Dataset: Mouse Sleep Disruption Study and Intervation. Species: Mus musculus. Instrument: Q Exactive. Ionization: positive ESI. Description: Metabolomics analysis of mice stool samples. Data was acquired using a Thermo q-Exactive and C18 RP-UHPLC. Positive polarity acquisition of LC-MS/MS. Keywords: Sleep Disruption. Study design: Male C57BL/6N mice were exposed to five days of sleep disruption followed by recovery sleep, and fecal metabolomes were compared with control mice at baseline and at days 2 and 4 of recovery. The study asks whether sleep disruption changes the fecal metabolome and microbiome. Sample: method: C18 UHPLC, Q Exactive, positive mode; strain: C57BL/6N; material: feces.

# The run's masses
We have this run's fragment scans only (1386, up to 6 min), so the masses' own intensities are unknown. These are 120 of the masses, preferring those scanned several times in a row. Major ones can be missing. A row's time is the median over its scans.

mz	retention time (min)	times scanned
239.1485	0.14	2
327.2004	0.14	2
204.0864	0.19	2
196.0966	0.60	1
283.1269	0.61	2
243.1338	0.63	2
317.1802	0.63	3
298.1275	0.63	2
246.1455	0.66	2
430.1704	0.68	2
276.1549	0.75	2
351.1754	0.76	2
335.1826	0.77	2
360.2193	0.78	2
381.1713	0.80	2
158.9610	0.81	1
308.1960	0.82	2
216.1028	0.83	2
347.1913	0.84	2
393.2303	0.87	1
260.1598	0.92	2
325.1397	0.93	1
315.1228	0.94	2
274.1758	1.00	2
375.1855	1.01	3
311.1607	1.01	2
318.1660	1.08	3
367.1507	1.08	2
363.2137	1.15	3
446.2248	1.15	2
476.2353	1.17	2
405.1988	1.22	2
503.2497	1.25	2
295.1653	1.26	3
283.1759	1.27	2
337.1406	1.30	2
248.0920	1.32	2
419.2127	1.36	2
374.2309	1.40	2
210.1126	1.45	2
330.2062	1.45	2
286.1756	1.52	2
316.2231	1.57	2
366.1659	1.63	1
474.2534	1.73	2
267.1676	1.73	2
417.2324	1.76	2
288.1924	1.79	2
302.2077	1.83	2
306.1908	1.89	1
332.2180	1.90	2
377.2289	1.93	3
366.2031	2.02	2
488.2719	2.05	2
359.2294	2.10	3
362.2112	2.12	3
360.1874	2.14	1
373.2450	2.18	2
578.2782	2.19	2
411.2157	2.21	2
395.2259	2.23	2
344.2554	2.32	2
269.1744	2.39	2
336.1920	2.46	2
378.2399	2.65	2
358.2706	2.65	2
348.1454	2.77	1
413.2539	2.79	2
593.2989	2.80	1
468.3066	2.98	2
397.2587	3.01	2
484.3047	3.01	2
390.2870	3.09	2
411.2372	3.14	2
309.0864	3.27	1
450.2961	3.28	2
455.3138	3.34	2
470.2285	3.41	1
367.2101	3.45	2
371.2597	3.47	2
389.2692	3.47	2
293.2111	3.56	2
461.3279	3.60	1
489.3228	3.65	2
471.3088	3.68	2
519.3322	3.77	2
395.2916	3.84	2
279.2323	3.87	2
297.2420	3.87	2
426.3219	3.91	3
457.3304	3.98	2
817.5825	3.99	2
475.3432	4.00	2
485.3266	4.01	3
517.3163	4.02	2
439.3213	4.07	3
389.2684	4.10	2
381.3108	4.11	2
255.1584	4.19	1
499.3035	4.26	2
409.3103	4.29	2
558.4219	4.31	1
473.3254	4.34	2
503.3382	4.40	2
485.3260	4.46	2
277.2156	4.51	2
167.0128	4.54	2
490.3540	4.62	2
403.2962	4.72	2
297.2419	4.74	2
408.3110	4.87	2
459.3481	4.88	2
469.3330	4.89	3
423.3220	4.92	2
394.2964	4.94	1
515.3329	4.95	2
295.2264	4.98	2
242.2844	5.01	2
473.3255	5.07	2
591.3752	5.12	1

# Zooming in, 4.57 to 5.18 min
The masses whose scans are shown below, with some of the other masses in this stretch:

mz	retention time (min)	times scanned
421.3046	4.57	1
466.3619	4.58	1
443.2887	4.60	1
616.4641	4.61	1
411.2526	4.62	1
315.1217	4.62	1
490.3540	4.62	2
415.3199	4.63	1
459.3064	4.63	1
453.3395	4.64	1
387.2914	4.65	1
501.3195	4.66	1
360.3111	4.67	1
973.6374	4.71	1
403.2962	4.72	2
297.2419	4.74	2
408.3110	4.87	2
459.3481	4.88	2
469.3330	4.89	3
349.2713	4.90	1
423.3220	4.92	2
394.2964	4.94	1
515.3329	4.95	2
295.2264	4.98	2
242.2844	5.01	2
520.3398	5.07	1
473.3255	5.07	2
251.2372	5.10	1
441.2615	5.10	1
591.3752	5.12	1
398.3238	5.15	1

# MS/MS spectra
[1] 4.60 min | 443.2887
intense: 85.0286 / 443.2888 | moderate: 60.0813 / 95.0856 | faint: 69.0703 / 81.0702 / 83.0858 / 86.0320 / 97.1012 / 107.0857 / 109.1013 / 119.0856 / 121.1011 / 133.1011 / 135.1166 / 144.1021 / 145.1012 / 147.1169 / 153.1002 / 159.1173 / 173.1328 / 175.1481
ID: C24H40N2NaO4+; most likely C24H40N2O4 as [M+Na]+. No structure assigned. Another ion of the same compound would help confirm this.
Fragment ions: 443.2888 precursor; 175.1481 C13H19+; 173.1328 C13H17+; 159.1173 C12H15+; 153.1002 C6H14N2NaO+; 147.1169 C11H15+; 145.1012 C11H13+; 144.1021 C7H14NO2+; 135.1166 C10H15+; 133.1011 C10H13+; 121.1011 C9H13+; 119.0856 C9H11+; 109.1013 C8H13+; 107.0857 C8H11+; 97.1012 C7H13+; 95.0856 C7H11+; 85.0286 C4H5O2+; 83.0858 C6H11+; 81.0702 C6H9+; 69.0703 C5H9+; 60.0813 C3H10N+

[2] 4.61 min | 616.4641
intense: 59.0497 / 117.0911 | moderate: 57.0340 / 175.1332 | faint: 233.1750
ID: Likely PPG (10), CC(O)COC(C)COC(C)COC(C)COC(C)COC(C)COC(C)COC(C)COC(C)COC(C)CO (C30H62O11, [M+NH4]+).
Fragment ions: 233.1750 C12H25O4+; 175.1332 C9H19O3+; 117.0911 C6H13O2+; 59.0497 C3H7O+; 57.0340 C3H5O+
Ranked candidates for C30H62O11 [M+NH4]+: PPG (10), CC(O)COC(C)COC(C)COC(C)COC(C)COC(C)COC(C)COC(C)COC(C)COC(C)CO 81%; CC(O)COC(C)COC(C)COC(C)COC(C)COCC(C)OCC(C)OCC(C)OCC(C)OCC(C)O 6%; not listed 13%

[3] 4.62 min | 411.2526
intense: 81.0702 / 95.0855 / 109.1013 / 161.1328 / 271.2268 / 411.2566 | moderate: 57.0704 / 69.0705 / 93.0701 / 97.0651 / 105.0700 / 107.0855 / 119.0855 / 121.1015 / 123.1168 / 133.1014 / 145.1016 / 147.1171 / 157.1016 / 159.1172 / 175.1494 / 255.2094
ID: Tentative formulas, best first: C26H35O4+ 0.77. The first would be C26H34O4 as [M+H]+. If C26H35O4+: fragments: 255.2094 C19H27+, 175.1494 C13H19+, 161.1328 C12H17+, 159.1172 C12H15+, 157.1016 C12H13+, 147.1171 C11H15+, 145.1016 C11H13+, 133.1014 C10H13+, 123.1168 C9H15+, 121.1015 C9H13+, 119.0855 C9H11+, 109.1013 C8H13+, 107.0855 C8H11+, 105.0700 C8H9+, 97.0651 C6H9O+, 95.0855 C7H11+, 93.0701 C7H9+, 81.0702 C6H9+, 69.0705 C5H9+, 57.0704 C4H9+. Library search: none. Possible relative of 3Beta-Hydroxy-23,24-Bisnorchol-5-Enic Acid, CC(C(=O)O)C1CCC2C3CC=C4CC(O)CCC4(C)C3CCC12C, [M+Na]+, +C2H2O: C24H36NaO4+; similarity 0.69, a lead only.

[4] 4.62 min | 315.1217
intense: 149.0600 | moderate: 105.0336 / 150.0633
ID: Likely Diethylene glycol dibenzoate, O=C(OCCOCCOC(=O)c1ccccc1)c1ccccc1 (C18H18O5, [M+H]+).
Fragment ions: 149.0600 C9H9O2+ (piece *CCOC(=O)c1ccccc1); 105.0336 C7H5O+ benzoyl
Ranked candidates for C18H18O5 [M+H]+: Diethylene glycol dibenzoate, O=C(OCCOCCOC(=O)c1ccccc1)c1ccccc1 84%; not listed 16%

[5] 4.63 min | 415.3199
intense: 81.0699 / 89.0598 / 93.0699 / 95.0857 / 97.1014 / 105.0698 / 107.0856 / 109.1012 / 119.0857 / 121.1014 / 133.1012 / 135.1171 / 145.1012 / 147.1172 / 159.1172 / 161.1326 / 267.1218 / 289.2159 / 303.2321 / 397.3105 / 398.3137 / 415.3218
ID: [M+H-2H2O]+ of C27H46O5; probably trihydroxycholestanoic acid, CC(CCCC(C)C1CCC2C3C(O)CC4CC(O)CCC4(C)C3CC(O)C12C)C(=O)O or a near isomer. Likely class: Steroids and steroid derivatives.
Fragment ions: 415.3218 precursor; 397.3105 C27H41O2+ loss of H2O; 303.2321 C20H31O2+; 289.2159 C19H29O2+; 161.1326 C12H17+; 159.1172 C12H15+; 147.1172 C11H15+; 145.1012 C11H13+; 135.1171 C10H15+; 133.1012 C10H13+; 121.1014 C9H13+; 119.0857 C9H11+; 109.1012 C8H13+; 107.0856 C8H11+; 105.0698 C8H9+; 97.1014 C7H13+; 95.0857 C7H11+; 93.0699 C7H9+; 81.0699 C6H9+
Ranked candidates for C27H46O5 [M+H-2H2O]+: trihydroxycholestanoic acid, CC(CCCC(C)C1CCC2C3C(O)CC4CC(O)CCC4(C)C3CC(O)C12C)C(=O)O 20%; CC(CCCC(C)C1CC(O)C2C3C(O)CC4CC(O)CCC4(C)C3CCC12C)C(=O)O 6%; CCC1C(O)C2C(CC(O)C3(C)C(C(C)CC(C)C(=O)O)CCC23)C2(C)CCC(O)CC12 4%; not listed 70%

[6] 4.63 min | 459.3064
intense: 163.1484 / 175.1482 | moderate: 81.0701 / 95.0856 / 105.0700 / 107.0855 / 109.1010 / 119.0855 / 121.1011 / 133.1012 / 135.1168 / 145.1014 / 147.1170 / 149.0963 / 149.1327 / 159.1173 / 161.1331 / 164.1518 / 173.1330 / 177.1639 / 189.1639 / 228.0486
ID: Small ions: 173.1330 C13H17+, 163.1484 C12H19+, 161.1331 C12H17+, 159.1173 C12H15+, 149.1327 C11H17+, 147.1170 C11H15+, 145.1014 C11H13+, 135.1168 C10H15+, 133.1012 C10H13+, 121.1011 C9H13+, 119.0855 C9H11+, 109.1010 C8H13+, 107.0855 C8H11+, 105.0700 C8H9+, 95.0856 C7H11+, 81.0701 C6H9+. No formula scored well. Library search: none. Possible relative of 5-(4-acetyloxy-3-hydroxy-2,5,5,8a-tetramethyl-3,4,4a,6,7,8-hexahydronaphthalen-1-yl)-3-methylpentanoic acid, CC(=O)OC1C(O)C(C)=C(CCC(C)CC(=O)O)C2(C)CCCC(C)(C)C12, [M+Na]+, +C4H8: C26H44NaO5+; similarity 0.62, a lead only.

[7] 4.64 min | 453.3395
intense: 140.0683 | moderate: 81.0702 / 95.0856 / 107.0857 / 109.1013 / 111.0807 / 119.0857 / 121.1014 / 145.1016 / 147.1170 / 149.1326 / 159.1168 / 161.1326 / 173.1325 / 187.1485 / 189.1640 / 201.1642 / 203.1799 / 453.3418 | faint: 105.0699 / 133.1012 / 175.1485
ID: Tentative composition C30H45O3+. A better scan would help confirm this. Much of the strong signal is not assigned to this ion.

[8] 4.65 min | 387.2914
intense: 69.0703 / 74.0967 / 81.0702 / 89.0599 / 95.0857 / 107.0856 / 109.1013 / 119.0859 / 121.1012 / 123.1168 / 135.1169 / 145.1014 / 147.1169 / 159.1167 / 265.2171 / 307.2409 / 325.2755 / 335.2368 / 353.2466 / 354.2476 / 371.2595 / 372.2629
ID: Ion formula C25H39O3+; adduct and structure open. A better scan would help confirm this.
Fragment ions: 371.2595 C24H35O3+ loss of CH4; 353.2466 C24H33O2+; 335.2368 C24H31O+; 307.2409 C23H31+; 265.2171 C17H29O2+; 159.1167 C12H15+; 147.1169 C11H15+; 145.1014 C11H13+; 135.1169 C10H15+; 123.1168 C9H15+; 121.1012 C9H13+; 119.0859 C9H11+; 109.1013 C8H13+; 107.0856 C8H11+; 95.0857 C7H11+; 81.0702 C6H9+; 69.0703 C5H9+
Ranked candidates: COC(=O)CCC(C)C1CCC2C3=CC=C4CC(O)CCC4(C)C3CCC21C as [M+H]+ 19%; COC(=O)CCC(C)C1CCC2C3CC(=O)C4CC=CCC4(C)C3CCC12C as [M+H]+ 7%; COC(=O)CCC(C)C1CCC2C3C(O)C(O)C4CC(O)CCC4(C)C3CCC12C as [M+H-2H2O]+ 5%; not listed 69%

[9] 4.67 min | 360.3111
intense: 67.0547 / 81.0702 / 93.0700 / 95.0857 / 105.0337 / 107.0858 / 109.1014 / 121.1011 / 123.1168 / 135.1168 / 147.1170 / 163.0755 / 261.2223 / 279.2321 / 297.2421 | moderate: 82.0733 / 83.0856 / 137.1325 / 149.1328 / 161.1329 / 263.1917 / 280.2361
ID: C20H42NO4+; most likely C20H38O4 as [M+NH4]+. No structure assigned. A better scan would help confirm this.
Fragment ions: 297.2421 C18H33O3+; 279.2321 C18H31O2+; 261.2223 C18H29O+; 161.1329 C12H17+; 149.1328 C11H17+; 147.1170 C11H15+; 137.1325 C10H17+; 135.1168 C10H15+; 123.1168 C9H15+; 121.1011 C9H13+; 109.1014 C8H13+; 107.0858 C8H11+; 105.0337 C7H5O+; 95.0857 C7H11+; 93.0700 C7H9+; 83.0856 C6H11+; 81.0702 C6H9+; 67.0547 C5H7+

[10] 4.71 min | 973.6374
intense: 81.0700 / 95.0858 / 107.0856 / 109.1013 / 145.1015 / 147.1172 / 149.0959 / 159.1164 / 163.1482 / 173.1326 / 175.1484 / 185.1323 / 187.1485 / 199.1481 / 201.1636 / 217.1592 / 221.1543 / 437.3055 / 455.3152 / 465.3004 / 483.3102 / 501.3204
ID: Small ions: 173.1326 C13H17+, 163.1482 C12H19+, 159.1164 C12H15+, 147.1172 C11H15+, 145.1015 C11H13+, 109.1013 C8H13+, 107.0856 C8H11+, 95.0858 C7H11+, 81.0700 C6H9+. No formula scored well. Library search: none.

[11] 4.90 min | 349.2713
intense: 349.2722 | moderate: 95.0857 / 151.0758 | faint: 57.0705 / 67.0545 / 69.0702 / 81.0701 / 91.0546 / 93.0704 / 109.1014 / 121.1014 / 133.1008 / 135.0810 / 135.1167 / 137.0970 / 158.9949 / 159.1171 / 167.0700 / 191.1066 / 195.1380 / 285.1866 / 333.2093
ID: Small ions: 137.0970 C9H13O+, 135.1167 C10H15+, 135.0810 C9H11O+, 133.1008 C10H13+, 121.1014 C9H13+, 109.1014 C8H13+, 95.0857 C7H11+, 93.0704 C7H9+, 91.0546 C7H7+, 81.0701 C6H9+, 69.0702 C5H9+, 67.0545 C5H7+, 57.0705 C4H9+. Tentative formulas, best first: C20H38NaO3+ 0.09. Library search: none.

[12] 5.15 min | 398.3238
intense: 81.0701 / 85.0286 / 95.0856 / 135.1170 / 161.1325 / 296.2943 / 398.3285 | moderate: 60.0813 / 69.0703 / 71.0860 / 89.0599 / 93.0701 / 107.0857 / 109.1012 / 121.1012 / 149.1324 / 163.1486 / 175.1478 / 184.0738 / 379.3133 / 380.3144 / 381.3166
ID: Tentative composition C23H44NO4+. A better scan would help confirm this.
Fragment ions: 398.3285 precursor; 380.3144 C23H42NO3+ loss of H2O; 296.2943 C19H38NO+; 175.1478 C13H19+; 163.1486 C12H19+; 161.1325 C12H17+; 149.1324 C11H17+; 135.1170 C10H15+; 121.1012 C9H13+; 109.1012 C8H13+; 107.0857 C8H11+; 95.0856 C7H11+; 93.0701 C7H9+; 85.0286 C4H5O2+; 81.0701 C6H9+; 71.0860 C5H11+; 69.0703 C5H9+; 60.0813 C3H10N+

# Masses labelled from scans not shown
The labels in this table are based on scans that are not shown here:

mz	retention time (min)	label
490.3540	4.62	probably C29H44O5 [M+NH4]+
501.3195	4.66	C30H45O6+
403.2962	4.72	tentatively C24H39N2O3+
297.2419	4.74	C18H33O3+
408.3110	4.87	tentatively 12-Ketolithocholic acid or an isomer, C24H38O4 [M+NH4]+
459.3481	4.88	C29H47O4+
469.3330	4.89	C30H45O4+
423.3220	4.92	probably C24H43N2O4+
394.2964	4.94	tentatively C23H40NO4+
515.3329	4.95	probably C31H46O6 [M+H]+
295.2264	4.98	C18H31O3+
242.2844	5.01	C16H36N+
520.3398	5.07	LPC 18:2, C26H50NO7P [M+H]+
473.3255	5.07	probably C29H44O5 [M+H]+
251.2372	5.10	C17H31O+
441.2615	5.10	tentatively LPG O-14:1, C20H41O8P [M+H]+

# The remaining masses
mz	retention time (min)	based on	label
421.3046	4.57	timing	probably [M+H]+ of the molecule that gives 443.2887 (C24H40N2O4)
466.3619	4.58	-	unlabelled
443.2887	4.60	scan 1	probably C24H40N2O4 [M+Na]+
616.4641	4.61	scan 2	likely PPG (10), C30H62O11 [M+NH4]+, usually a lab contaminant
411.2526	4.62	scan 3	unlabelled
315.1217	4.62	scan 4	likely Diethylene glycol dibenzoate, C18H18O5 [M+H]+, usually a lab contaminant
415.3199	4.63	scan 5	likely trihydroxycholestanoic acid or an isomer, C27H46O5 [M+H-2H2O]+
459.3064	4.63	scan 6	unlabelled
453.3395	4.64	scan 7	tentatively C30H45O3+ (the spectrum may be mixed)
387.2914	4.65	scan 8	probably C25H39O3+
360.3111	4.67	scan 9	probably C20H38O4 [M+NH4]+
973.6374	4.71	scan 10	unlabelled
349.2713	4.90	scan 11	unlabelled
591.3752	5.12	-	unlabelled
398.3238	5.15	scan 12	tentatively C23H44NO4+

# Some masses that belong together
- At 4.60 min, 2 masses probably come from one molecule, C24H40N2O4: 443.2887 [M+Na]+ and 421.3046 [M+H]+.